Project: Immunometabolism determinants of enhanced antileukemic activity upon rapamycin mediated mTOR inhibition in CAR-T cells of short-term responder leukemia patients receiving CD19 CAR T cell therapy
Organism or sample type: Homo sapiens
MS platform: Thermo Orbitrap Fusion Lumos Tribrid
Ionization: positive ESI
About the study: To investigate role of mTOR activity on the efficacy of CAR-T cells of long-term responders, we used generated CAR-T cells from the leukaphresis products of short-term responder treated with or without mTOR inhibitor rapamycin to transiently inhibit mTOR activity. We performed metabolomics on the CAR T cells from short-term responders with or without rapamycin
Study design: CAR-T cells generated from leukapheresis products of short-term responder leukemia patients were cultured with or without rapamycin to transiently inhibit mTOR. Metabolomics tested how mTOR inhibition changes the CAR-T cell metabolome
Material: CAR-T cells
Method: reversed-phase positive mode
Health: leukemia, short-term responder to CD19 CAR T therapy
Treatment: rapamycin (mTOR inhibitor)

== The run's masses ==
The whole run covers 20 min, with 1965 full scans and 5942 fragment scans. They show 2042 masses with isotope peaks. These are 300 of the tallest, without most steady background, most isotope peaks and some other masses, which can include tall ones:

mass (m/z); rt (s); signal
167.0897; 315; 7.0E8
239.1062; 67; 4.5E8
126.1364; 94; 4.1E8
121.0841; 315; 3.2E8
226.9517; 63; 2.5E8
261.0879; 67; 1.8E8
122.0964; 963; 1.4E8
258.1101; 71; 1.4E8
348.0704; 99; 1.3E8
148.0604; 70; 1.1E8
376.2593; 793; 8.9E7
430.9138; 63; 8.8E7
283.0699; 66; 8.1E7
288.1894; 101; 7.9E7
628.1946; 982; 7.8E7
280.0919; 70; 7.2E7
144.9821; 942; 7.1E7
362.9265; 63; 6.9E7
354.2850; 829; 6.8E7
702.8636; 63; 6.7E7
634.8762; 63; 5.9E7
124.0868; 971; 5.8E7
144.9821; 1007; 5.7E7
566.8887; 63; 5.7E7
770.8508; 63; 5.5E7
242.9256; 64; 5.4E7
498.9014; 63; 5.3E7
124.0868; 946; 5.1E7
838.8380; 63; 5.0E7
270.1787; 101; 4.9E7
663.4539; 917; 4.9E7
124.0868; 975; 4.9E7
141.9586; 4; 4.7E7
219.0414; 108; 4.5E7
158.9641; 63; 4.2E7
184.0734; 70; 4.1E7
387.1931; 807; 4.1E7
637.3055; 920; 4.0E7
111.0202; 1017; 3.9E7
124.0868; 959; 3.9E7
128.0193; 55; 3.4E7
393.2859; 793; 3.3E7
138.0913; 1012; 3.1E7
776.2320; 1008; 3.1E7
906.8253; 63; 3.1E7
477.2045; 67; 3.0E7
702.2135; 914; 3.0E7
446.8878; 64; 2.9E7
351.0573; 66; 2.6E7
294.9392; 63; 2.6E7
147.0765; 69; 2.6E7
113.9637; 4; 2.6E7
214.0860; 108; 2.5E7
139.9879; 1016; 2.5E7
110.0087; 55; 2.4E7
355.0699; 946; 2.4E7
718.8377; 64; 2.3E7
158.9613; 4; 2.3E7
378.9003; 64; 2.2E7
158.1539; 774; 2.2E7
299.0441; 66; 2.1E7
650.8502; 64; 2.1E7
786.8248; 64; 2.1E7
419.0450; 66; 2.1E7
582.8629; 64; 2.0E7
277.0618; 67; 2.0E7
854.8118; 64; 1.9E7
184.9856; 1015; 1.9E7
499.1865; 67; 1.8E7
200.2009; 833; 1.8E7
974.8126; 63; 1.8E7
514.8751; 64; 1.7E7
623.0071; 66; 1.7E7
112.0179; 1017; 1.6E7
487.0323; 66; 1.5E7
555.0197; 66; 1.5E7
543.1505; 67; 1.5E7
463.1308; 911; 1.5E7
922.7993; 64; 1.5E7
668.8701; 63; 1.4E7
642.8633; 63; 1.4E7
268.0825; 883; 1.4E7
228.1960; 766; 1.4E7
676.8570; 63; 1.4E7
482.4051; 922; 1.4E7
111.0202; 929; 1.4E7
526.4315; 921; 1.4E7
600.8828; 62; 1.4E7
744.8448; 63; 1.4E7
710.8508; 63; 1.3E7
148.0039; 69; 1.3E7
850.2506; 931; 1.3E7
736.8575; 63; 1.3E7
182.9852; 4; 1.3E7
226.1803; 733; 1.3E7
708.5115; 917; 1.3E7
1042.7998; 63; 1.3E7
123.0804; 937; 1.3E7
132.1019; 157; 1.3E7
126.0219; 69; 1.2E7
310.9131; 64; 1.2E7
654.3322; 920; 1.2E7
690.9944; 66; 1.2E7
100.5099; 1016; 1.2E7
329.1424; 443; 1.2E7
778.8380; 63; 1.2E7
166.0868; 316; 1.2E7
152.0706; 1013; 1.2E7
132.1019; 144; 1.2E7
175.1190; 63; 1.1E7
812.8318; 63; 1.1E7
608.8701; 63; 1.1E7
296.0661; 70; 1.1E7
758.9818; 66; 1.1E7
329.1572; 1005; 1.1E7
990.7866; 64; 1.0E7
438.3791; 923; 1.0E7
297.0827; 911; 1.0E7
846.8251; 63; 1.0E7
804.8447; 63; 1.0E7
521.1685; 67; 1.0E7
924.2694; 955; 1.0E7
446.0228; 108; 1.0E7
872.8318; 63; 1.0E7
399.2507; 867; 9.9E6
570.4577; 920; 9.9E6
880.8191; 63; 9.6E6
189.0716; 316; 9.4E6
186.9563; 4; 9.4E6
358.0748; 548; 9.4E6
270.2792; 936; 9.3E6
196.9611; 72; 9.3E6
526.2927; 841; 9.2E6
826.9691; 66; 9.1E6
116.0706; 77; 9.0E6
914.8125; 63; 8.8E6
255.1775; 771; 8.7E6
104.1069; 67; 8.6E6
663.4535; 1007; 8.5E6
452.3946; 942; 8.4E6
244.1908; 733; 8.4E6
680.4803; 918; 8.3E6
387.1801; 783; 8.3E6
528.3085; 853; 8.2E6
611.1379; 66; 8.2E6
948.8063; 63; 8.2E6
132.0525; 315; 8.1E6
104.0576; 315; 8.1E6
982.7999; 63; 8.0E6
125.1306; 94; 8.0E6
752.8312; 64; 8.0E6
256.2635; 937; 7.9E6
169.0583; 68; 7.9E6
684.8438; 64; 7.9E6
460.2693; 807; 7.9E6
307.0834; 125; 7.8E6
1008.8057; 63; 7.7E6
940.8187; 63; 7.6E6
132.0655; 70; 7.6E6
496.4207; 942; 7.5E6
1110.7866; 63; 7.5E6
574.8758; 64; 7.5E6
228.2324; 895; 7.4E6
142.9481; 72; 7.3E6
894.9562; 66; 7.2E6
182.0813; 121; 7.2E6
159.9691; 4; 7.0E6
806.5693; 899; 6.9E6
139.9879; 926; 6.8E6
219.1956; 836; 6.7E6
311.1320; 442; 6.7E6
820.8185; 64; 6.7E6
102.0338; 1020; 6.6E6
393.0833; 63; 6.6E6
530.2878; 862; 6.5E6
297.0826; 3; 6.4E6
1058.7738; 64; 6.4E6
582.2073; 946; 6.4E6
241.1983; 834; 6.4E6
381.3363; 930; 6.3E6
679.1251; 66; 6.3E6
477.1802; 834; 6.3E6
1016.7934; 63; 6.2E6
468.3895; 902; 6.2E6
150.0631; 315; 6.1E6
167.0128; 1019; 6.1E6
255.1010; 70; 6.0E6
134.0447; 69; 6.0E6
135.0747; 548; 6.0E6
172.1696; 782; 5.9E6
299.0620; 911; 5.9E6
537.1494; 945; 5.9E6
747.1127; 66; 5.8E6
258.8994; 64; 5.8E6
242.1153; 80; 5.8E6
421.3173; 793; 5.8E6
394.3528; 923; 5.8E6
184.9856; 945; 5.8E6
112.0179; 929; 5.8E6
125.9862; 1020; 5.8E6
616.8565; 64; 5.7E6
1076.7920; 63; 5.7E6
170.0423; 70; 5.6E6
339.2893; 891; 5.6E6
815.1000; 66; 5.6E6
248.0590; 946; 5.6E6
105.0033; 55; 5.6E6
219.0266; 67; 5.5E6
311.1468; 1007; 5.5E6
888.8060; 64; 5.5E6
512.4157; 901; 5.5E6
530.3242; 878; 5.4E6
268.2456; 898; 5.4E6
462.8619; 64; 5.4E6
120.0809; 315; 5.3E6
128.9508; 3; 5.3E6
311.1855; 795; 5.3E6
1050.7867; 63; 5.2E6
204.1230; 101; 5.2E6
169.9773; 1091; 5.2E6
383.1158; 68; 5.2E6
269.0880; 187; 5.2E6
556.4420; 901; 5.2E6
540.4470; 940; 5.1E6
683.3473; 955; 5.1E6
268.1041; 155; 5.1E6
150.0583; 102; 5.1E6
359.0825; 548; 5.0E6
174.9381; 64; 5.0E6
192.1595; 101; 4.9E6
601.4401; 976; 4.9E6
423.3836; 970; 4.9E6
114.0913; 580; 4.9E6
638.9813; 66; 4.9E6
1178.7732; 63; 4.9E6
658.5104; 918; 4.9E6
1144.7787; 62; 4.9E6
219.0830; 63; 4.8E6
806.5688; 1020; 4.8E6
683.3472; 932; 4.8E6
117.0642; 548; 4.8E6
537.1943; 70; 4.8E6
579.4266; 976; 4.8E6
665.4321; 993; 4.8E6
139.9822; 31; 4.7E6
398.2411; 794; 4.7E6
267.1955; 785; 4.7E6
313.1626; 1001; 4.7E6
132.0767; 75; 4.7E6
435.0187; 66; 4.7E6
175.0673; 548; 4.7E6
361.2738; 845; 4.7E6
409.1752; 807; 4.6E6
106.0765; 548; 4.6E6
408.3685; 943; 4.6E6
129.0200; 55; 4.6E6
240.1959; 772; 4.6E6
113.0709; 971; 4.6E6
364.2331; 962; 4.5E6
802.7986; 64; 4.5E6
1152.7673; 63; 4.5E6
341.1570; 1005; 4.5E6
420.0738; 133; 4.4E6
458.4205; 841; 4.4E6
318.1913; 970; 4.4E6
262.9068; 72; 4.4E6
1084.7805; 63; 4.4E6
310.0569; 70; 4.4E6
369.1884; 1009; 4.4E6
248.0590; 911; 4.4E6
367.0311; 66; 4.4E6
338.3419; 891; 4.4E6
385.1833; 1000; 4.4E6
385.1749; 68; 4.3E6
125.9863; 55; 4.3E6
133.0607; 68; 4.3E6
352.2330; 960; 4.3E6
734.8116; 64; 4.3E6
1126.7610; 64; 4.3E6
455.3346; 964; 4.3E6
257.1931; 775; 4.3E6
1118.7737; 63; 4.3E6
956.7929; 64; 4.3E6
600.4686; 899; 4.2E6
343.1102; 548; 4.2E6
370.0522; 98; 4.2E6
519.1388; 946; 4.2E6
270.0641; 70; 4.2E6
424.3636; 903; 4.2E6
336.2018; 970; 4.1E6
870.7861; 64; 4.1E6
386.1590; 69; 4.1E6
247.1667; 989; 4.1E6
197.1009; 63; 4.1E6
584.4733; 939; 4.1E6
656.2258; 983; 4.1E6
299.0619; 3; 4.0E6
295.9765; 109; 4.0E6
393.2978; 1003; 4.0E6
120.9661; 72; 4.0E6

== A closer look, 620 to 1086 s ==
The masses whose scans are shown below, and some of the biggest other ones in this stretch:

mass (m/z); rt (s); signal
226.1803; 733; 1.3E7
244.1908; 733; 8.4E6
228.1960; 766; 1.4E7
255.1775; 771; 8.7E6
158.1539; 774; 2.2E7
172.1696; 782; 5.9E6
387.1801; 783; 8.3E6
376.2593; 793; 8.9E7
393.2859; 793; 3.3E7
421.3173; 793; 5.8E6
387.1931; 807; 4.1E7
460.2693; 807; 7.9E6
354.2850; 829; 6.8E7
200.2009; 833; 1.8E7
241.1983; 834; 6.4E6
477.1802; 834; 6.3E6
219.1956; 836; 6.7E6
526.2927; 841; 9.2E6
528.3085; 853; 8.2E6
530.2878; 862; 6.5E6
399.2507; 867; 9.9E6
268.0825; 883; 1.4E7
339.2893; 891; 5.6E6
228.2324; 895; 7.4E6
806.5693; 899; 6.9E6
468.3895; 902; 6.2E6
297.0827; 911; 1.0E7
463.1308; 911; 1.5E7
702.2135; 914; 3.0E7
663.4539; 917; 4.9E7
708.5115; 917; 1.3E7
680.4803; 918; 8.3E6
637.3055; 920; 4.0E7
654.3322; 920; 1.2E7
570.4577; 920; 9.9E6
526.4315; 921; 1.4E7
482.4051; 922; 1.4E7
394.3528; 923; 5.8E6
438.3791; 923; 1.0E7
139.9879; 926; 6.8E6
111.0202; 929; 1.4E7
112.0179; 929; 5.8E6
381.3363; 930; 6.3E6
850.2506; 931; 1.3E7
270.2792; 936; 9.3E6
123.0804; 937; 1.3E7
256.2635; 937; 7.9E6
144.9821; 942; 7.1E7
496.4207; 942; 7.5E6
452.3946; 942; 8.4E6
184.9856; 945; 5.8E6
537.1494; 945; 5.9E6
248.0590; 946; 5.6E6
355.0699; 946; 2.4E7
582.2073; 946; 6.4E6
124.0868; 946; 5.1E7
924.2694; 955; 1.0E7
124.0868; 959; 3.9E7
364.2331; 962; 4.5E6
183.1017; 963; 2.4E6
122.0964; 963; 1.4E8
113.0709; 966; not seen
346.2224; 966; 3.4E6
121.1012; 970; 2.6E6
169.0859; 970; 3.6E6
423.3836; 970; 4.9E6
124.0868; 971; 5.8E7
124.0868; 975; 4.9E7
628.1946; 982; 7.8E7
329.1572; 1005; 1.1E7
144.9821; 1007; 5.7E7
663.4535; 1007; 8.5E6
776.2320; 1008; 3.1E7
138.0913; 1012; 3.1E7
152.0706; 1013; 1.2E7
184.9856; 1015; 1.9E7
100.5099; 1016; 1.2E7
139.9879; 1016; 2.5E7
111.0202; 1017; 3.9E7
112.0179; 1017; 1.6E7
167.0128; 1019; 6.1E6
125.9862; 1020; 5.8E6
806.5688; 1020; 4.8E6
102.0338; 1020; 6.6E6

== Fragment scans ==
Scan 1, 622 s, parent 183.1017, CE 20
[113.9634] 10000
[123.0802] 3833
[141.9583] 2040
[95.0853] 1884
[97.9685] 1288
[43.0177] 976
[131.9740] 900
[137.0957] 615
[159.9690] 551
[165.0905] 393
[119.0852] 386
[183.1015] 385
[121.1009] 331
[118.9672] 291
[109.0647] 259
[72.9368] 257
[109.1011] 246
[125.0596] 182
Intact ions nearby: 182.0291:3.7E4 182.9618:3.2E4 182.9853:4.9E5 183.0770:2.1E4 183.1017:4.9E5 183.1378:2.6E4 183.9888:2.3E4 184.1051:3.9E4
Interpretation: Ion C10H15O3+, likely [M+H]+ of C10H14O3; structure open. Much of the strong signal is not assigned to this ion. The spectrum may be mixed.

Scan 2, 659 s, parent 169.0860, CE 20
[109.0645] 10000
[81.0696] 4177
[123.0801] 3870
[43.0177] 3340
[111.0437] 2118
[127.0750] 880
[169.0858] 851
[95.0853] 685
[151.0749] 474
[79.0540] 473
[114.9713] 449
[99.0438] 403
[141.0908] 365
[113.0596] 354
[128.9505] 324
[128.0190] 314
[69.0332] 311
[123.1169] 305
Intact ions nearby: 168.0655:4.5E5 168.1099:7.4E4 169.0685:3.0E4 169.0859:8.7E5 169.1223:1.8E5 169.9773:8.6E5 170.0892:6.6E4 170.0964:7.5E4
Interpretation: Composition C9H13O3+; not identified further.
Fragment ions: 43.0177: C2H3O+ | 79.0540: C6H7+ (loss of C3H6O3) | 81.0696: C6H9+ (loss of C3H4O3) | 95.0853: C7H11+ (loss of C2H2O3) | 99.0438: C5H7O2+ (loss of C4H6O) | 109.0645: C7H9O+ (loss of C2H4O2) | 111.0437: C6H7O2+ (loss of C3H6O) | 123.0801: C8H11O+ (loss of CH2O2) | 127.0750: C7H11O2+ (loss of C2H2O) | 151.0749: C9H11O2+ (loss of H2O) | 169.0858: C9H13O3+ precursor

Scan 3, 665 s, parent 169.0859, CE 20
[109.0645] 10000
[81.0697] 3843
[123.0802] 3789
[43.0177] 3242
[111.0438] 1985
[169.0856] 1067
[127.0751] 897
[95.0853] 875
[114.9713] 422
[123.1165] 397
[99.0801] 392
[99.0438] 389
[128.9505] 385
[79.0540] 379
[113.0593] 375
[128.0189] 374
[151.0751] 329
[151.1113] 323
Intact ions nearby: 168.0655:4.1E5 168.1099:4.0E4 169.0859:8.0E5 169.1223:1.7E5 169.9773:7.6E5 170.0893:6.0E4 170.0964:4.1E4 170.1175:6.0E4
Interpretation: Composition C9H13O3+; not identified further.
Fragment ions: 43.0177: C2H3O+ | 81.0697: C6H9+ (loss of C3H4O3) | 95.0853: C7H11+ (loss of C2H2O3) | 109.0645: C7H9O+ (loss of C2H4O2) | 111.0438: C6H7O2+ (loss of C3H6O) | 123.0802: C8H11O+ (loss of CH2O2) | 127.0751: C7H11O2+ (loss of C2H2O) | 169.0856: C9H13O3+ precursor

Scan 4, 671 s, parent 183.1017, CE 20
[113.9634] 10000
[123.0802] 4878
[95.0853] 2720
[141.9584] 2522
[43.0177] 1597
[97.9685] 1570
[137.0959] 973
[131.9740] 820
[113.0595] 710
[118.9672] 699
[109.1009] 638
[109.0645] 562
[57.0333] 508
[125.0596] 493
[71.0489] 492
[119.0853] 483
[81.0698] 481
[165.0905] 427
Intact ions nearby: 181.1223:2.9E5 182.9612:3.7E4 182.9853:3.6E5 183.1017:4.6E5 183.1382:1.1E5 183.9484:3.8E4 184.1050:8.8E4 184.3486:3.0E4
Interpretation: Ion C10H15O3+, likely [M+H]+ of C10H14O3; structure open. Much of the strong signal is not assigned to this ion. The spectrum may be mixed.

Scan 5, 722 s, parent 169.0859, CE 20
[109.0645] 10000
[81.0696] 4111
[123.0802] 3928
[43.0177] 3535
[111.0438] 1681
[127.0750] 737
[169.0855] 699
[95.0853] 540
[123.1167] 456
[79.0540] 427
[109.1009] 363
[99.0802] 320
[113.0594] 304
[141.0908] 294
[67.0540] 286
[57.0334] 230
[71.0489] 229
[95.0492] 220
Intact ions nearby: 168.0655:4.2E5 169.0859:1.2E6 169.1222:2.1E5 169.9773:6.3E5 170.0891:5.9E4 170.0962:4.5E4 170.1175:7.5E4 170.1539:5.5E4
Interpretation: Composition C9H13O3+; not identified further.
Fragment ions: 43.0177: C2H3O+ | 79.0540: C6H7+ (loss of C3H6O3) | 81.0696: C6H9+ (loss of C3H4O3) | 95.0853: C7H11+ (loss of C2H2O3) | 109.0645: C7H9O+ (loss of C2H4O2) | 111.0438: C6H7O2+ (loss of C3H6O) | 123.0802: C8H11O+ (loss of CH2O2) | 127.0750: C7H11O2+ (loss of C2H2O) | 169.0855: C9H13O3+ precursor

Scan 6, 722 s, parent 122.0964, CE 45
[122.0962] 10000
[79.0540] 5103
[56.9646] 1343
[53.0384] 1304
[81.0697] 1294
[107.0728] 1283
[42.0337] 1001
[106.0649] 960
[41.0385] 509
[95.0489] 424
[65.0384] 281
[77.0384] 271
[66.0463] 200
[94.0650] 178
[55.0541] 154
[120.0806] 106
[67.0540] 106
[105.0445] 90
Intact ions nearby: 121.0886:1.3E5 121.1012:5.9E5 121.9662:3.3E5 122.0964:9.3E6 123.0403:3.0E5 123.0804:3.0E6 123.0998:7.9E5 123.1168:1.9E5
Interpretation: Ion C8H12N+, likely [M+H]+ of C8H11N; structure open. Likely class: Pyridines and derivatives.
Fragment ions: 41.0385: C3H5+ (loss of C5H7N) | 42.0337: C2H4N+ (loss of C6H8) | 53.0384: C4H5+ (loss of C4H7N) | 65.0384: C5H5+ (loss of C3H7N) | 77.0384: C6H5+ (loss of C2H7N) | 79.0540: C6H7+ (loss of C2H5N) | 81.0697: C6H9+ (loss of C2H3N) | 106.0649: C7H8N+ (loss of CH4) | 107.0728: C7H9N+• | 122.0962: C8H12N+ precursor
Candidates for C8H11N [M+H]+, with the chance of each: 2,4,6-Trimethylpyridine, Cc1cc(C)nc(C)c1 (57%) | 2,3,6-trimethylpyridine, Cc1ccc(C)c(C)n1 (5%) | none of these (38%)

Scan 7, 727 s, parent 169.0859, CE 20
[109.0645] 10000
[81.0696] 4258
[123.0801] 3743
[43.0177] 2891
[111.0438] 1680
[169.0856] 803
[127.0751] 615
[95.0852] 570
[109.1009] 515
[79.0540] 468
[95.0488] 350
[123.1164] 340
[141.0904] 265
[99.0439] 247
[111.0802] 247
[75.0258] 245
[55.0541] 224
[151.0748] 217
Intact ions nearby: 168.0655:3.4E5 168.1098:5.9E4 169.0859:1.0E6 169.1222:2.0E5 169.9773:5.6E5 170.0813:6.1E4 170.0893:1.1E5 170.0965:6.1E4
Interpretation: Composition C9H13O3+; not identified further.
Fragment ions: 43.0177: C2H3O+ | 79.0540: C6H7+ (loss of C3H6O3) | 81.0696: C6H9+ (loss of C3H4O3) | 95.0852: C7H11+ (loss of C2H2O3) | 109.0645: C7H9O+ (loss of C2H4O2) | 111.0438: C6H7O2+ (loss of C3H6O) | 123.0801: C8H11O+ (loss of CH2O2) | 127.0751: C7H11O2+ (loss of C2H2O) | 169.0856: C9H13O3+ precursor

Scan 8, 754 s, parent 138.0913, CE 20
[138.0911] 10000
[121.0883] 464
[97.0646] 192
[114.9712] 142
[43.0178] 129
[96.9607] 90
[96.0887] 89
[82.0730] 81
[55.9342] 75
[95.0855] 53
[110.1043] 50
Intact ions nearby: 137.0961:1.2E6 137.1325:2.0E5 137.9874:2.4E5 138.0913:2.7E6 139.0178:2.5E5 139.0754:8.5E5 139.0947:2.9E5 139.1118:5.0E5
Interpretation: Tentative composition C8H12NO+.
Fragment ions: 43.0178: C2H3O+ (loss of C6H9N) | 95.0855: C7H11+ (loss of HNCO) | 97.0646: C6H9O+ (loss of C2H3N) | 121.0883: C8H11N+• | 138.0911: C8H12NO+ precursor

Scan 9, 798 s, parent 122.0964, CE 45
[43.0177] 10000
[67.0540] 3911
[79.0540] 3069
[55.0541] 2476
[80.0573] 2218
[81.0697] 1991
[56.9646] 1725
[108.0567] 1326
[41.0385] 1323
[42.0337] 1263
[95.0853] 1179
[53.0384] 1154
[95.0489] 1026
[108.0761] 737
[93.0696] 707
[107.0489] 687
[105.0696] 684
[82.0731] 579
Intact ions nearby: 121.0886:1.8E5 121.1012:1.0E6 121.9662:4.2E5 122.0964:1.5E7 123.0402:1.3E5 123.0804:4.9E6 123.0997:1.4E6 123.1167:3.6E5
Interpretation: Tentative composition C8H12N+.
Fragment ions: 41.0385: C3H5+ (loss of C5H7N) | 42.0337: C2H4N+ (loss of C6H8) | 53.0384: C4H5+ (loss of C4H7N) | 55.0541: C4H7+ (loss of C4H5N) | 67.0540: C5H7+ (loss of C3H5N) | 79.0540: C6H7+ (loss of C2H5N) | 81.0697: C6H9+ (loss of C2H3N) | 93.0696: C7H9+ (loss of CH3N) | 95.0853: C7H11+ (loss of HCN) | 105.0696: C8H9+ (loss of NH3)

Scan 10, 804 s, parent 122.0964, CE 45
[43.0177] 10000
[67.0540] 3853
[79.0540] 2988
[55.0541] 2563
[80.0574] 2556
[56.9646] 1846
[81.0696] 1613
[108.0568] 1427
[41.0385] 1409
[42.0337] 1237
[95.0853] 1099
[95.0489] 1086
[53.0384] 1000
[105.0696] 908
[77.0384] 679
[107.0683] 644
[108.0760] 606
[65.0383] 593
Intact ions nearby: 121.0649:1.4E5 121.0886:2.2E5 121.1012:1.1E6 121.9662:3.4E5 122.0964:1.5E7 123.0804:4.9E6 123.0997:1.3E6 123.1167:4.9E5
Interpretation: Tentative composition C8H12N+. Much of the strong signal is not assigned to this ion.

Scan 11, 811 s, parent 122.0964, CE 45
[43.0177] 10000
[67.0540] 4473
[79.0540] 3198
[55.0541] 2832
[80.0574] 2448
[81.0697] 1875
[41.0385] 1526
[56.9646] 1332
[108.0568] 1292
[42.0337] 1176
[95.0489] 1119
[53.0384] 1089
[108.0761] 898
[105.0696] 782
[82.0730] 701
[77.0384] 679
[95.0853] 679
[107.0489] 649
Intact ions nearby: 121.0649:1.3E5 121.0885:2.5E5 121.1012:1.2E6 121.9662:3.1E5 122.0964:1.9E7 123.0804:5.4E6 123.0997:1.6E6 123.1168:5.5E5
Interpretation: Tentative composition C8H12N+. Much of the strong signal is not assigned to this ion.

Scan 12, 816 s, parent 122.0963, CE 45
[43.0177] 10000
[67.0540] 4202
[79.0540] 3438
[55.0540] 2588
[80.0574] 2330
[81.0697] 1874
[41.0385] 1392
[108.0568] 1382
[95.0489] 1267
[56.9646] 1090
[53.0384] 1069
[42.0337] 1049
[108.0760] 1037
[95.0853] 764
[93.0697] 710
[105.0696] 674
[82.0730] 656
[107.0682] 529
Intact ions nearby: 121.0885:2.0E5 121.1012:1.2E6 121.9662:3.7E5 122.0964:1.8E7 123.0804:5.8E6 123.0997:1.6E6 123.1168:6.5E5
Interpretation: Tentative composition C8H12N+. Much of the strong signal is not assigned to this ion.

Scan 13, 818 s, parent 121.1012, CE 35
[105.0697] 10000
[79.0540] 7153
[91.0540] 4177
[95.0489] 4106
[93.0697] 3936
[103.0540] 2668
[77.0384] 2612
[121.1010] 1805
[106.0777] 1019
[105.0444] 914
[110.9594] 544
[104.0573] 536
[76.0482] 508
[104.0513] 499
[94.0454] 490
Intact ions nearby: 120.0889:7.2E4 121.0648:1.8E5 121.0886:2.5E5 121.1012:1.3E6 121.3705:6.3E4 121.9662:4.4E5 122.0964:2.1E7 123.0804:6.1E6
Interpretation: Composition C9H13+; not identified further. Likely class: Benzene and substituted derivatives.
Fragment ions: 77.0384: C6H5+ (loss of C3H8) | 79.0540: C6H7+ (loss of C3H6) | 91.0540: C7H7+ (loss of C2H6) | 93.0697: C7H9+ (loss of C2H4) | 105.0697: C8H9+ (loss of CH4) | 106.0777: C8H10+• | 121.1010: C9H13+ precursor

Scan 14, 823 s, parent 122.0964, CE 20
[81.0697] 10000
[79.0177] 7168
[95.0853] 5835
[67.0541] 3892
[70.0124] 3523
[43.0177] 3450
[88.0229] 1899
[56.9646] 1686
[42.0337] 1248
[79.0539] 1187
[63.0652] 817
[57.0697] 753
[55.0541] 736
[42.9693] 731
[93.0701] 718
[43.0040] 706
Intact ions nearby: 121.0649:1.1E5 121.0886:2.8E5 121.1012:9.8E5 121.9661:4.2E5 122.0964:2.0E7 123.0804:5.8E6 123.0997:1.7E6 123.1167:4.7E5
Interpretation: Composition C8H12N+; not identified further. Likely class: Pyridines and derivatives. This scan alone may not settle the call.
Fragment ions: 42.0337: C2H4N+ (loss of C6H8) | 55.0541: C4H7+ (loss of C4H5N) | 57.0697: C4H9+ (loss of C4H3N) | 67.0541: C5H7+ (loss of C3H5N) | 79.0539: C6H7+ (loss of C2H5N) | 81.0697: C6H9+ (loss of C2H3N) | 93.0701: C7H9+ (loss of CH3N) | 95.0853: C7H11+ (loss of HCN)

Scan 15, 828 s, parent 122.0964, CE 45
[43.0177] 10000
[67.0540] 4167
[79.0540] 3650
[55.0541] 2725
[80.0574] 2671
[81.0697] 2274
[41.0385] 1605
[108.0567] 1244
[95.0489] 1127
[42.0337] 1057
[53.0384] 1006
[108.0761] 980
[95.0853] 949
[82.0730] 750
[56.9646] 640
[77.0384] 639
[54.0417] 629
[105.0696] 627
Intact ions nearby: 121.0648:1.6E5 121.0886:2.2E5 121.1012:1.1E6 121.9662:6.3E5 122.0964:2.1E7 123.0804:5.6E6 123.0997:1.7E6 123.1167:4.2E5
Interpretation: Tentative composition C8H12N+.
Fragment ions: 41.0385: C3H5+ (loss of C5H7N) | 42.0337: C2H4N+ (loss of C6H8) | 53.0384: C4H5+ (loss of C4H7N) | 55.0541: C4H7+ (loss of C4H5N) | 67.0540: C5H7+ (loss of C3H5N) | 77.0384: C6H5+ (loss of C2H7N) | 79.0540: C6H7+ (loss of C2H5N) | 81.0697: C6H9+ (loss of C2H3N) | 95.0853: C7H11+ (loss of HCN) | 105.0696: C8H9+ (loss of NH3)

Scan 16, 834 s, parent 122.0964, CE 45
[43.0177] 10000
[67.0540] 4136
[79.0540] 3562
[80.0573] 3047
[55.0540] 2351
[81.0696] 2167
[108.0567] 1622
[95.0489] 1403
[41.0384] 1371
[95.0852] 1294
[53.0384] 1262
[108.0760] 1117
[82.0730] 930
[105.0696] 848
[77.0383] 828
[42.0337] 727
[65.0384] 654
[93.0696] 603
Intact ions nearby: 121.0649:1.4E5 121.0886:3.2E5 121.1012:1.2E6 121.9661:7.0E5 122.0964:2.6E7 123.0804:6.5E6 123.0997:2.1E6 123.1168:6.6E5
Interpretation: Tentative composition C8H12N+. Much of the strong signal is not assigned to this ion.

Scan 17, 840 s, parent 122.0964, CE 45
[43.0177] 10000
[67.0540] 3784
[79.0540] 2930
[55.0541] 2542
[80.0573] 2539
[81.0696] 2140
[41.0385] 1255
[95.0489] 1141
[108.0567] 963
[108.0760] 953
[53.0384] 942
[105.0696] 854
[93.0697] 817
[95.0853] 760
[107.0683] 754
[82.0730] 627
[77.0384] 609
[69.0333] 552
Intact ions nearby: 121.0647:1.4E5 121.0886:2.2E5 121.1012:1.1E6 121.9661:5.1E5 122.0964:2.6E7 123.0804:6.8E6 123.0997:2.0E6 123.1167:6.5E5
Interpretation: Tentative composition C8H12N+. Much of the strong signal is not assigned to this ion.

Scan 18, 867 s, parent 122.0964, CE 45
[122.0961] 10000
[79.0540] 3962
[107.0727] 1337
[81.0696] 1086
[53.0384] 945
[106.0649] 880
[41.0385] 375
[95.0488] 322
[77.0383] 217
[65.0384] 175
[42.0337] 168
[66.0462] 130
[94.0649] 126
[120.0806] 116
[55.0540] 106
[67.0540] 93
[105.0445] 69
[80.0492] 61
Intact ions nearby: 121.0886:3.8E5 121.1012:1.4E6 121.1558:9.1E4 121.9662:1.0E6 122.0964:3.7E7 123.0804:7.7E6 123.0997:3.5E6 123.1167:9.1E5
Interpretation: Ion C8H12N+, likely [M+H]+ of C8H11N; structure open. Likely class: Pyridines and derivatives.
Fragment ions: 41.0385: C3H5+ (loss of C5H7N) | 42.0337: C2H4N+ (loss of C6H8) | 53.0384: C4H5+ (loss of C4H7N) | 65.0384: C5H5+ (loss of C3H7N) | 77.0383: C6H5+ (loss of C2H7N) | 79.0540: C6H7+ (loss of C2H5N) | 81.0696: C6H9+ (loss of C2H3N) | 106.0649: C7H8N+ (loss of CH4) | 107.0727: C7H9N+• | 122.0961: C8H12N+ precursor
Candidates for C8H11N [M+H]+, with the chance of each: 2,4,6-Trimethylpyridine, Cc1cc(C)nc(C)c1 (48%) | 2,3,6-trimethylpyridine, Cc1ccc(C)c(C)n1 (6%) | none of these (46%)

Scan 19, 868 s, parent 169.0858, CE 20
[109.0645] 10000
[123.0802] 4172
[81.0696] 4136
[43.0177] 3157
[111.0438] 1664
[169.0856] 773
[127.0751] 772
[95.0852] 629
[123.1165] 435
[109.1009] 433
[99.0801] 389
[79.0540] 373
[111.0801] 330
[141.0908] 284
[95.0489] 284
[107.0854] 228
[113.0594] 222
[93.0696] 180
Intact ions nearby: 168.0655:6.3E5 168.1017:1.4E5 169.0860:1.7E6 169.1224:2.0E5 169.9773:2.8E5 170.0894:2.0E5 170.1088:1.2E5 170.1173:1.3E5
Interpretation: Composition C9H13O3+; not identified further.
Fragment ions: 43.0177: C2H3O+ | 81.0696: C6H9+ (loss of C3H4O3) | 95.0852: C7H11+ (loss of C2H2O3) | 109.0645: C7H9O+ (loss of C2H4O2) | 111.0438: C6H7O2+ (loss of C3H6O) | 123.0802: C8H11O+ (loss of CH2O2) | 127.0751: C7H11O2+ (loss of C2H2O) | 169.0856: C9H13O3+ precursor

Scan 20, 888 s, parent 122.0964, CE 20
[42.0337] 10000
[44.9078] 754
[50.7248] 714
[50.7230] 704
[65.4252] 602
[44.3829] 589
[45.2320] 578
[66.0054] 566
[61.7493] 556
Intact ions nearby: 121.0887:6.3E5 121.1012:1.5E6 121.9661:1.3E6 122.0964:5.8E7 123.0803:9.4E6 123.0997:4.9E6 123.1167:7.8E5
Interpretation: Ion C8H12N+, likely [M+H]+ of C8H11N; structure open.
Fragment ions: 42.0337: C2H4N+ (loss of C6H8)
Candidates for C8H11N [M+H]+, with the chance of each: 3,5-Xylidine, Cc1cc(C)cc(N)c1 (20%) | none of these (80%)

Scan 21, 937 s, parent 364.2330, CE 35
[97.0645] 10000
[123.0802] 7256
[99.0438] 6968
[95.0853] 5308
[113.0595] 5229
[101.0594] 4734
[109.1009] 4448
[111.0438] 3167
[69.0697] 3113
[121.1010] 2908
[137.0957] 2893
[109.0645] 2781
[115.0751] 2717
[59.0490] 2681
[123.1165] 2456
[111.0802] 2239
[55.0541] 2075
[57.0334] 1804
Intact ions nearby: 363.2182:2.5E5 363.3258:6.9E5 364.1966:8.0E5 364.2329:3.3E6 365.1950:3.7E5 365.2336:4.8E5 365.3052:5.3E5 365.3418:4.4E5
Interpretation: Composition C17H34NO7+; not identified further.
Fragment ions: 55.0541: C4H7+ | 57.0334: C3H5O+ | 59.0490: C3H7O+ | 69.0697: C5H9+ | 95.0853: C7H11+ | 97.0645: C6H9O+ | 99.0438: C5H7O2+ | 101.0594: C5H9O2+ | 109.0645: C7H9O+ | 109.1009: C8H13+ | 111.0438: C6H7O2+ | 111.0802: C7H11O+ | 113.0595: C6H9O2+ | 115.0751: C6H11O2+ | 121.1010: C9H13+ | 123.0802: C8H11O+ | 123.1165: C9H15+ | 137.0957: C9H13O+

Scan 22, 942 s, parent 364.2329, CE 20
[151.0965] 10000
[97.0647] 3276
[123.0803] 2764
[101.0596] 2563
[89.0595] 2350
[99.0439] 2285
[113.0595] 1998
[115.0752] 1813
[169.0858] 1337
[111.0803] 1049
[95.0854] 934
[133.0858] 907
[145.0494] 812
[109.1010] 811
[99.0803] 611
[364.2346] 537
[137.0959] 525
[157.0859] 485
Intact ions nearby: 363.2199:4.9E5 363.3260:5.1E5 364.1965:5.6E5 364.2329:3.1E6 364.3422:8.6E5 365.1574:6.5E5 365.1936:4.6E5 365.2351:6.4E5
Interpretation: Tentative composition C17H34NO7+.
Fragment ions: 89.0595: C4H9O2+ | 95.0854: C7H11+ | 97.0647: C6H9O+ | 99.0439: C5H7O2+ | 99.0803: C6H11O+ | 101.0596: C5H9O2+ | 109.1010: C8H13+ | 111.0803: C7H11O+ | 113.0595: C6H9O2+ | 115.0752: C6H11O2+ | 123.0803: C8H11O+ | 133.0858: C6H13O3+ | 137.0959: C9H13O+ | 145.0494: C6H9O4+ | 151.0965: C6H15O4+ | 157.0859: C8H13O3+ | 169.0858: C9H13O3+ | 364.2346: C17H34NO7+ precursor

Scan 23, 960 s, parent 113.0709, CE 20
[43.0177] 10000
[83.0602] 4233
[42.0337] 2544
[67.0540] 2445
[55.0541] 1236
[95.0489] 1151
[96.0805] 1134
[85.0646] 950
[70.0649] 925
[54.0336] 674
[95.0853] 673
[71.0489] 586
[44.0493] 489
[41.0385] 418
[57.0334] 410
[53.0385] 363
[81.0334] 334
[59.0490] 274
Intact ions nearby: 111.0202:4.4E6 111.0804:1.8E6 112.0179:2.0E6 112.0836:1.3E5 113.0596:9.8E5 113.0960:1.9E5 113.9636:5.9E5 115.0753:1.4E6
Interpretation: Ion C5H9N2O+, likely [M+H]+ of C5H8N2O; structure open.
Fragment ions: 41.0385: C3H5+ (loss of C2H4N2O) | 42.0337: C2H4N+ (loss of C3H5NO) | 43.0177: C2H3O+ (loss of C3H6N2) | 44.0493: C2H6N+ (loss of C3H3NO) | 54.0336: C3H4N+ (loss of C2H5NO) | 55.0541: C4H7+ (loss of CH2N2O) | 57.0334: C3H5O+ (loss of C2H4N2) | 70.0649: C4H8N+ (loss of HNCO) | 71.0489: C4H7O+ (loss of CH2N2) | 83.0602: C4H7N2+ (loss of CH2O)
Candidates for C5H8N2O [M+H]+, with the chance of each: (1-methylpyrazol-4-yl)methanol, Cn1cc(CO)cn1 (5%) | (3-methylimidazol-4-yl)methanol, Cn1cncc1CO (5%) | none of these (90%)

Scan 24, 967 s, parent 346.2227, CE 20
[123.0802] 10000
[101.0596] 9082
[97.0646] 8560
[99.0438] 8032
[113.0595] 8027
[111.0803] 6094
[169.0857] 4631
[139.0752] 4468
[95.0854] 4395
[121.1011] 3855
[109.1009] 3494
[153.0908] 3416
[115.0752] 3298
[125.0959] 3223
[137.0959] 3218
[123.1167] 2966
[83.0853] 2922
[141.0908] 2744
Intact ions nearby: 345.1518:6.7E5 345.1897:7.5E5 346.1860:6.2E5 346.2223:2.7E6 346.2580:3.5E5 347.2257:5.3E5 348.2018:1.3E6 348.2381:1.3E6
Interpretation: Composition C17H32NO6+; not identified further.
Fragment ions: 83.0853: C6H11+ | 95.0854: C7H11+ | 97.0646: C6H9O+ | 99.0438: C5H7O2+ | 101.0596: C5H9O2+ | 109.1009: C8H13+ | 111.0803: C7H11O+ | 113.0595: C6H9O2+ | 115.0752: C6H11O2+ | 121.1011: C9H13+ | 123.0802: C8H11O+ | 123.1167: C9H15+ | 125.0959: C8H13O+ | 137.0959: C9H13O+ | 139.0752: C8H11O2+ | 141.0908: C8H13O2+ | 153.0908: C9H13O2+ | 169.0857: C9H13O3+

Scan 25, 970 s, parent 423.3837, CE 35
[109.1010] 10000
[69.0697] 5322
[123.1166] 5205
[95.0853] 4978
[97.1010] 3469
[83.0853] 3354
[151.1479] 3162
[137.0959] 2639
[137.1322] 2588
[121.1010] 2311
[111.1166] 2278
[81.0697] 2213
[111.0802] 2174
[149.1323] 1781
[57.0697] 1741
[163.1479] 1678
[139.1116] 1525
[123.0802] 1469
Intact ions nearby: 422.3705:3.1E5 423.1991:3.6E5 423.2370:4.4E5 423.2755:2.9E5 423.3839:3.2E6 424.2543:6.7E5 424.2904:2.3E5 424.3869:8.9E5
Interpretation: Composition C27H51O3+; not identified further.
Fragment ions: 57.0697: C4H9+ | 69.0697: C5H9+ | 81.0697: C6H9+ | 83.0853: C6H11+ | 95.0853: C7H11+ | 97.1010: C7H13+ | 109.1010: C8H13+ | 111.0802: C7H11O+ | 111.1166: C8H15+ | 121.1010: C9H13+ | 123.0802: C8H11O+ | 123.1166: C9H15+ | 137.0959: C9H13O+ | 137.1322: C10H17+ | 139.1116: C9H15O+ | 149.1323: C11H17+ | 151.1479: C11H19+ | 163.1479: C12H19+

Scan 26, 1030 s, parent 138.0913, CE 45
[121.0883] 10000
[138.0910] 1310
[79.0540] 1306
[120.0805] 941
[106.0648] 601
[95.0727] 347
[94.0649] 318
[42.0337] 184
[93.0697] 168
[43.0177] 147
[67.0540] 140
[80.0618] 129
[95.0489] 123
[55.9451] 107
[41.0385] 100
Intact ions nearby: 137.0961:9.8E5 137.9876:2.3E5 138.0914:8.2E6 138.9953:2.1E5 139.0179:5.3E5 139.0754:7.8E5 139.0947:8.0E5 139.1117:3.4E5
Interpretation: Composition C8H12NO+; not identified further.
Fragment ions: 79.0540: C6H7+ (loss of C2H5NO) | 106.0648: C7H8N+ (loss of CH4O) | 120.0805: C8H10N+ (loss of H2O) | 121.0883: C8H11N+• | 138.0910: C8H12NO+ precursor
Candidates, with the chance of each: 2,4,6-Trimethylpyridine 1-oxide, Cc1cc(C)[n+]([O-])c(C)c1 as [M+H]+ (17%) | 1-hydroxy-2,3,6-trimethylpyridin-1-ium, Cc1ccc(C)[n+](O)c1C as [M]+ (6%) | none of these (77%)

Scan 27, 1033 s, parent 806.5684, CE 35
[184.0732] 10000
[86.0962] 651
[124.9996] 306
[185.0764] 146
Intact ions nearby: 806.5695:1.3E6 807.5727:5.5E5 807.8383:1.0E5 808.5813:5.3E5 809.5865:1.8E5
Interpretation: Lipid PC 38:6 (C46H80NO8P, [M+H]+); chains and positions are not fixed.
Fragment ions: 86.0962: C5H12N+ | 184.0732: C5H15NO4P+

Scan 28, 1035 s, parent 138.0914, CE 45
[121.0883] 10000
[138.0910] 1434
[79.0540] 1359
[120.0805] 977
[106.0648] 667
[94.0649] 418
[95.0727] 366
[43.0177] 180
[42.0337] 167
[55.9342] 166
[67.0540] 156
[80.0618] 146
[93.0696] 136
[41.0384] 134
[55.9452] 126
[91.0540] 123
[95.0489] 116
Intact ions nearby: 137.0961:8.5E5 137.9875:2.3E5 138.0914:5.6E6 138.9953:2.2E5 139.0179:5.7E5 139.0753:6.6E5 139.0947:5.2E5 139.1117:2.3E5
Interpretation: Composition C8H12NO+; not identified further.
Fragment ions: 79.0540: C6H7+ (loss of C2H5NO) | 94.0649: C6H8N+ (loss of C2H4O) | 106.0648: C7H8N+ (loss of CH4O) | 120.0805: C8H10N+ (loss of H2O) | 121.0883: C8H11N+• | 138.0910: C8H12NO+ precursor
Candidates, with the chance of each: 2,4,6-Trimethylpyridine 1-oxide, Cc1cc(C)[n+]([O-])c(C)c1 as [M+H]+ (17%) | 1-hydroxy-2,3,6-trimethylpyridin-1-ium, Cc1ccc(C)[n+](O)c1C as [M]+ (6%) | none of these (77%)

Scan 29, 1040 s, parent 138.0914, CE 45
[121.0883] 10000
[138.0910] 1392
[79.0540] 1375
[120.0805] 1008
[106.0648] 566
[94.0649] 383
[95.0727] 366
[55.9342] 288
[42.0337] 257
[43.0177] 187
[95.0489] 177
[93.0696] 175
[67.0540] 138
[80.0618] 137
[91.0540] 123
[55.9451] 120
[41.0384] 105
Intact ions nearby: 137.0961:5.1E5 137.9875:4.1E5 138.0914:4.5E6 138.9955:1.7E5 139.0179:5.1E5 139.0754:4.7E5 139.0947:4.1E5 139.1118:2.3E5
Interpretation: Composition C8H12NO+; not identified further.
Fragment ions: 79.0540: C6H7+ (loss of C2H5NO) | 106.0648: C7H8N+ (loss of CH4O) | 120.0805: C8H10N+ (loss of H2O) | 121.0883: C8H11N+• | 138.0910: C8H12NO+ precursor
Candidates, with the chance of each: 2,4,6-Trimethylpyridine 1-oxide, Cc1cc(C)[n+]([O-])c(C)c1 as [M+H]+ (17%) | 1-hydroxy-2,3,6-trimethylpyridin-1-ium, Cc1ccc(C)[n+](O)c1C as [M]+ (6%) | none of these (77%)

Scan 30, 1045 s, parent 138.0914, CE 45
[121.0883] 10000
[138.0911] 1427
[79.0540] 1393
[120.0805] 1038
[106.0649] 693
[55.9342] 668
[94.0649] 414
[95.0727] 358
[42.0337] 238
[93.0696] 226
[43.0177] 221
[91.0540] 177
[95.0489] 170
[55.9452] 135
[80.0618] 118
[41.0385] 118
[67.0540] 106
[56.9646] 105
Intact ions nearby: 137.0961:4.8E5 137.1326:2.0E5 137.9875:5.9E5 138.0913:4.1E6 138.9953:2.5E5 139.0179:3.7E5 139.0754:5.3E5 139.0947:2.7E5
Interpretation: Composition C8H12NO+; not identified further.
Fragment ions: 79.0540: C6H7+ (loss of C2H5NO) | 94.0649: C6H8N+ (loss of C2H4O) | 106.0649: C7H8N+ (loss of CH4O) | 120.0805: C8H10N+ (loss of H2O) | 121.0883: C8H11N+• | 138.0911: C8H12NO+ precursor
Candidates, with the chance of each: 2,4,6-Trimethylpyridine 1-oxide, Cc1cc(C)[n+]([O-])c(C)c1 as [M+H]+ (17%) | 1-hydroxy-2,3,6-trimethylpyridin-1-ium, Cc1ccc(C)[n+](O)c1C as [M]+ (6%) | none of these (77%)

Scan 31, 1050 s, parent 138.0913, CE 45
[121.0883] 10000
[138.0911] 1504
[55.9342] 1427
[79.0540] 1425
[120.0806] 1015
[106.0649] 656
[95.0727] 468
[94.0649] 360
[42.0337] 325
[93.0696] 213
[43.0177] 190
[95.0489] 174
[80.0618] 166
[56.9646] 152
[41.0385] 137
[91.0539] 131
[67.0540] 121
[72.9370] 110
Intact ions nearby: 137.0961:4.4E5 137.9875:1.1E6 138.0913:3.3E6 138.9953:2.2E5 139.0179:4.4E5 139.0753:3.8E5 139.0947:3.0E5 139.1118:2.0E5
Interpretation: Composition C8H12NO+; not identified further.
Fragment ions: 79.0540: C6H7+ (loss of C2H5NO) | 106.0649: C7H8N+ (loss of CH4O) | 120.0806: C8H10N+ (loss of H2O) | 121.0883: C8H11N+• | 138.0911: C8H12NO+ precursor
Candidates, with the chance of each: 2,4,6-Trimethylpyridine 1-oxide, Cc1cc(C)[n+]([O-])c(C)c1 as [M+H]+ (17%) | 1-hydroxy-2,3,6-trimethylpyridin-1-ium, Cc1ccc(C)[n+](O)c1C as [M]+ (6%) | none of these (77%)

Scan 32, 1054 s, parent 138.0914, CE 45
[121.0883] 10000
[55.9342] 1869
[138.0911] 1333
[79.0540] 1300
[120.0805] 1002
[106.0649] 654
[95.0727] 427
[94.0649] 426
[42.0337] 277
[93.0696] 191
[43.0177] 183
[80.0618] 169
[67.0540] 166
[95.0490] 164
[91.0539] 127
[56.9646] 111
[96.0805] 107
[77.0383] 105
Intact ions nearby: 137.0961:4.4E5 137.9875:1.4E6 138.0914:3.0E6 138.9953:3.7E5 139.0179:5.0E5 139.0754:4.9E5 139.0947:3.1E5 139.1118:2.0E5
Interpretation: Composition C8H12NO+; not identified further.
Fragment ions: 79.0540: C6H7+ (loss of C2H5NO) | 94.0649: C6H8N+ (loss of C2H4O) | 106.0649: C7H8N+ (loss of CH4O) | 120.0805: C8H10N+ (loss of H2O) | 121.0883: C8H11N+• | 138.0911: C8H12NO+ precursor
Candidates, with the chance of each: 2,4,6-Trimethylpyridine 1-oxide, Cc1cc(C)[n+]([O-])c(C)c1 as [M+H]+ (17%) | 1-hydroxy-2,3,6-trimethylpyridin-1-ium, Cc1ccc(C)[n+](O)c1C as [M]+ (6%) | none of these (77%)

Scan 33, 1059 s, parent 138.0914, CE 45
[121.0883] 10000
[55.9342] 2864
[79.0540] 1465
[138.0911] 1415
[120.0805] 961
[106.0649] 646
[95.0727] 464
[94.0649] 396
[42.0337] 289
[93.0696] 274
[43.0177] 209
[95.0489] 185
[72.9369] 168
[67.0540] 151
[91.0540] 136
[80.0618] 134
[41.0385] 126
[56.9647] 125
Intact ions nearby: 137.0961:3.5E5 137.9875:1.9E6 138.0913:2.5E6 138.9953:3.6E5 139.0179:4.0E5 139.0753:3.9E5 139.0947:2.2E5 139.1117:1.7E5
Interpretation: Composition C8H12NO+; not identified further.
Fragment ions: 79.0540: C6H7+ (loss of C2H5NO) | 106.0649: C7H8N+ (loss of CH4O) | 120.0805: C8H10N+ (loss of H2O) | 121.0883: C8H11N+• | 138.0911: C8H12NO+ precursor
Candidates, with the chance of each: 2,4,6-Trimethylpyridine 1-oxide, Cc1cc(C)[n+]([O-])c(C)c1 as [M+H]+ (17%) | 1-hydroxy-2,3,6-trimethylpyridin-1-ium, Cc1ccc(C)[n+](O)c1C as [M]+ (6%) | none of these (77%)

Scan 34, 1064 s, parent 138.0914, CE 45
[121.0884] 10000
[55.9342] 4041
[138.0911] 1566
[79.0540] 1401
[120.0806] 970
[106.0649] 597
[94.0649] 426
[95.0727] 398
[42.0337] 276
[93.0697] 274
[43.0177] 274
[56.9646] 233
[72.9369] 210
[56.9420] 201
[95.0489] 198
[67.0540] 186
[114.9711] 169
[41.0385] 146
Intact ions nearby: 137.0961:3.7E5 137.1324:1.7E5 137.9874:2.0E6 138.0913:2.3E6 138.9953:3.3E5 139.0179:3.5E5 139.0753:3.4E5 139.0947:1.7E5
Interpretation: Composition C8H12NO+; not identified further.
Fragment ions: 79.0540: C6H7+ (loss of C2H5NO) | 94.0649: C6H8N+ (loss of C2H4O) | 106.0649: C7H8N+ (loss of CH4O) | 120.0806: C8H10N+ (loss of H2O) | 121.0884: C8H11N+• | 138.0911: C8H12NO+ precursor
Candidates, with the chance of each: 2,4,6-Trimethylpyridine 1-oxide, Cc1cc(C)[n+]([O-])c(C)c1 as [M+H]+ (17%) | 1-hydroxy-2,3,6-trimethylpyridin-1-ium, Cc1ccc(C)[n+](O)c1C as [M]+ (6%) | none of these (77%)

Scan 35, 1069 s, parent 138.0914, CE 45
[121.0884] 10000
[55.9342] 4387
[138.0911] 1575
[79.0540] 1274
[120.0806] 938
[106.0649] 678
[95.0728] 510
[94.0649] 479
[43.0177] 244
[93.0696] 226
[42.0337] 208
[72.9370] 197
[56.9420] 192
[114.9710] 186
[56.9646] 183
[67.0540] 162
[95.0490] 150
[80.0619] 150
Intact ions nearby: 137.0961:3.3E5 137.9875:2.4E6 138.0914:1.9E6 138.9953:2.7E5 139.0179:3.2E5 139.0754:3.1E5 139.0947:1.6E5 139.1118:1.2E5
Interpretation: Composition C8H12NO+; not identified further.
Fragment ions: 79.0540: C6H7+ (loss of C2H5NO) | 94.0649: C6H8N+ (loss of C2H4O) | 106.0649: C7H8N+ (loss of CH4O) | 120.0806: C8H10N+ (loss of H2O) | 121.0884: C8H11N+• | 138.0911: C8H12NO+ precursor
Candidates, with the chance of each: 2,4,6-Trimethylpyridine 1-oxide, Cc1cc(C)[n+]([O-])c(C)c1 as [M+H]+ (17%) | 1-hydroxy-2,3,6-trimethylpyridin-1-ium, Cc1ccc(C)[n+](O)c1C as [M]+ (6%) | none of these (77%)

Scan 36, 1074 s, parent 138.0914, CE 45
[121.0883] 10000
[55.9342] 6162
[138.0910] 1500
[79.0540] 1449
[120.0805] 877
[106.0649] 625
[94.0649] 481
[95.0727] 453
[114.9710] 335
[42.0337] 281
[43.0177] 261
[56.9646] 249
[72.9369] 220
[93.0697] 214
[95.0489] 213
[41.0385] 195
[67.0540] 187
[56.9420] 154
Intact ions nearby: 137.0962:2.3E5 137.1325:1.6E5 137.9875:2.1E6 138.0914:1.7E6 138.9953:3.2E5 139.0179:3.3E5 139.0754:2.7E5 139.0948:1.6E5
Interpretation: Composition C8H12NO+; not identified further.
Fragment ions: 79.0540: C6H7+ (loss of C2H5NO) | 94.0649: C6H8N+ (loss of C2H4O) | 106.0649: C7H8N+ (loss of CH4O) | 120.0805: C8H10N+ (loss of H2O) | 121.0883: C8H11N+• | 138.0910: C8H12NO+ precursor
Candidates, with the chance of each: 2,4,6-Trimethylpyridine 1-oxide, Cc1cc(C)[n+]([O-])c(C)c1 as [M+H]+ (17%) | 1-hydroxy-2,3,6-trimethylpyridin-1-ium, Cc1ccc(C)[n+](O)c1C as [M]+ (6%) | none of these (77%)

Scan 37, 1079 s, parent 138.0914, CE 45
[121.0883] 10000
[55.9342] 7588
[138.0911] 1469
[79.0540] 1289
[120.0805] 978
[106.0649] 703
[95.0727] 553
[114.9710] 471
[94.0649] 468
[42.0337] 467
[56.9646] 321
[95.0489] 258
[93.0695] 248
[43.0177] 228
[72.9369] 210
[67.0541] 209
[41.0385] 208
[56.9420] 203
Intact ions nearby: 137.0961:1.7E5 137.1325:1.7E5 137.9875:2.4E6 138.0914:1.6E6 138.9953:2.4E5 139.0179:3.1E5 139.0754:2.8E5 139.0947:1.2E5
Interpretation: Composition C8H12NO+; not identified further.
Fragment ions: 42.0337: C2H4N+ (loss of C6H8O) | 79.0540: C6H7+ (loss of C2H5NO) | 94.0649: C6H8N+ (loss of C2H4O) | 106.0649: C7H8N+ (loss of CH4O) | 120.0805: C8H10N+ (loss of H2O) | 121.0883: C8H11N+• | 138.0911: C8H12NO+ precursor
Candidates, with the chance of each: 2,4,6-Trimethylpyridine 1-oxide, Cc1cc(C)[n+]([O-])c(C)c1 as [M+H]+ (17%) | 1-hydroxy-2,3,6-trimethylpyridin-1-ium, Cc1ccc(C)[n+](O)c1C as [M]+ (6%) | none of these (77%)

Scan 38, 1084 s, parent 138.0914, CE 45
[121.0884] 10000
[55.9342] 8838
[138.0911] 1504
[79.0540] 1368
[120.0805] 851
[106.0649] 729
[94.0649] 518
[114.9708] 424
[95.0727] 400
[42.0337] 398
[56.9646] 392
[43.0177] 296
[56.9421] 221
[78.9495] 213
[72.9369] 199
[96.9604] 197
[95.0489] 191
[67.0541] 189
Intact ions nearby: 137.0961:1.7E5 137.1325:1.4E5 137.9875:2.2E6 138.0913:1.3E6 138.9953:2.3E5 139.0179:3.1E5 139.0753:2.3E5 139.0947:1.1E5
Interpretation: Composition C8H12NO+; not identified further.
Fragment ions: 79.0540: C6H7+ (loss of C2H5NO) | 94.0649: C6H8N+ (loss of C2H4O) | 106.0649: C7H8N+ (loss of CH4O) | 120.0805: C8H10N+ (loss of H2O) | 121.0884: C8H11N+• | 138.0911: C8H12NO+ precursor
Candidates, with the chance of each: 2,4,6-Trimethylpyridine 1-oxide, Cc1cc(C)[n+]([O-])c(C)c1 as [M+H]+ (17%) | 1-hydroxy-2,3,6-trimethylpyridin-1-ium, Cc1ccc(C)[n+](O)c1C as [M]+ (6%) | none of these (77%)

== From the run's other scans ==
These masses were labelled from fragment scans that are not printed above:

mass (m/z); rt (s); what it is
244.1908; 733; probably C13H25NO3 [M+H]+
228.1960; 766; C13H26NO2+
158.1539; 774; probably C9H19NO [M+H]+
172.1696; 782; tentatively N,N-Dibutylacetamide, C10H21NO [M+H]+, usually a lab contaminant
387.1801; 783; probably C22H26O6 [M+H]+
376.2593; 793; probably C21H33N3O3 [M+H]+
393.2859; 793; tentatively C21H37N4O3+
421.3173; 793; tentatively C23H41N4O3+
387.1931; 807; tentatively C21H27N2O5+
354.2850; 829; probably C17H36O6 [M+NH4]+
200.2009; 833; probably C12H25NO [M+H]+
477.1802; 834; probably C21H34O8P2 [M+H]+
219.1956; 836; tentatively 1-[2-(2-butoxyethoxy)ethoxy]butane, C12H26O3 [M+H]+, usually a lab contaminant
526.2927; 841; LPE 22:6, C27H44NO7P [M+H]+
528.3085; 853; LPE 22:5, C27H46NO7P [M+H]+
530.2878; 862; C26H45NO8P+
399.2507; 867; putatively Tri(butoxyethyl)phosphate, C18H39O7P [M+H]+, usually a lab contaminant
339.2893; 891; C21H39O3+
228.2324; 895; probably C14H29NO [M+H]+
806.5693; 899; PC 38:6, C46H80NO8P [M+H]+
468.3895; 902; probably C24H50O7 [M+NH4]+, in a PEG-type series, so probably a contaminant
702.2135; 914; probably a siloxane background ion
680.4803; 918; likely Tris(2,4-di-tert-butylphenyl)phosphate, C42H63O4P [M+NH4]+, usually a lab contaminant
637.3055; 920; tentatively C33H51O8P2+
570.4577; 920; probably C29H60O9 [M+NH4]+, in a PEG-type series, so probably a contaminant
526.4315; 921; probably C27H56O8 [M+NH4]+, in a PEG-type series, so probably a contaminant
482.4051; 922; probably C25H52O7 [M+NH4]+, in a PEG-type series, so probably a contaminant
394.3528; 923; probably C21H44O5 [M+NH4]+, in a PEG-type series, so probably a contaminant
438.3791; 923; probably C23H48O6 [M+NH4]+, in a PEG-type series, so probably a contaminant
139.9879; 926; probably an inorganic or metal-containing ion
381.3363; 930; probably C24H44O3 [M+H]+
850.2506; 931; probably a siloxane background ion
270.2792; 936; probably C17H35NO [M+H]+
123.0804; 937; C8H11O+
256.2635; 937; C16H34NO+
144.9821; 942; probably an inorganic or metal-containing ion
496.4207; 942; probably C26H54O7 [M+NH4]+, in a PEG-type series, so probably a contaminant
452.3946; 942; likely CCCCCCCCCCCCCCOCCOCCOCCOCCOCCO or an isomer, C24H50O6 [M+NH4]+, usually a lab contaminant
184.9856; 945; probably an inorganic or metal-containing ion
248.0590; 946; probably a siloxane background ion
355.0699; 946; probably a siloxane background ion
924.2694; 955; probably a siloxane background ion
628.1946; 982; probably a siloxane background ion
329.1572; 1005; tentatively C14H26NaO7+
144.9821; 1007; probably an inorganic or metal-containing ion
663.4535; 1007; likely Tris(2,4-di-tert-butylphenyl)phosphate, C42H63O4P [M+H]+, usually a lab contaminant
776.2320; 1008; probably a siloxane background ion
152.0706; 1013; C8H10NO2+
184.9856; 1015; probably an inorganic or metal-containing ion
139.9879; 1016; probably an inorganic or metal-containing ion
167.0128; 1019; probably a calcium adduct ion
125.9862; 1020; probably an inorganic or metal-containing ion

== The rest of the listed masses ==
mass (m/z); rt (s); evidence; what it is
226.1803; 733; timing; probably [M+H-H2O]+ of the molecule that gives 244.1908 (C13H25NO3)
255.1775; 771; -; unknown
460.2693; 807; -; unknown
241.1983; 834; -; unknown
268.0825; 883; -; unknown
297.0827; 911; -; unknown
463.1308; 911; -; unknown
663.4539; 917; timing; probably [M+H]+ of the molecule that gives 680.4803 (likely Tris(2,4-di-tert-butylphenyl)phosphate), usually a lab contaminant
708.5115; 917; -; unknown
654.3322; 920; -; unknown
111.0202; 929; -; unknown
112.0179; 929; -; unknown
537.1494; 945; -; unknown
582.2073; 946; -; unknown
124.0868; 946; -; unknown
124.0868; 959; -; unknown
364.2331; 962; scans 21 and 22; C17H34NO7+
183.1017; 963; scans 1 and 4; probably C10H14O3 [M+H]+ (the spectrum may be mixed)
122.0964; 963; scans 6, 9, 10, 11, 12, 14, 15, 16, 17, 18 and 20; probably C8H11N [M+H]+
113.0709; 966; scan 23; probably C5H8N2O [M+H]+ (not in the survey scan, so doubtful)
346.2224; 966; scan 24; C17H32NO6+
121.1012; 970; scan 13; C9H13+
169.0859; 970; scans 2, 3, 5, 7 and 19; C9H13O3+
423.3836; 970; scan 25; C27H51O3+
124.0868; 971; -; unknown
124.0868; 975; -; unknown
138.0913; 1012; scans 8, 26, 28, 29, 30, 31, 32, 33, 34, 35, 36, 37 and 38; tentatively C8H12NO+
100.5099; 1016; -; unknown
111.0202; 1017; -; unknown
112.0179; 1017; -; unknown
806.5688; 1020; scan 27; PC 38:6, C46H80NO8P [M+H]+
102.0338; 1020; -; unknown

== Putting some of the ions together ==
- At 733 s, 2 masses probably come from one molecule, C13H25NO3: 244.1908 [M+H]+ and 226.1803 [M+H-H2O]+.
- At 918 s, 2 masses probably come from one molecule, likely Tris(2,4-di-tert-butylphenyl)phosphate (C42H63O4P), usually a lab contaminant: 680.4803 [M+NH4]+ and 663.4539 [M+H]+.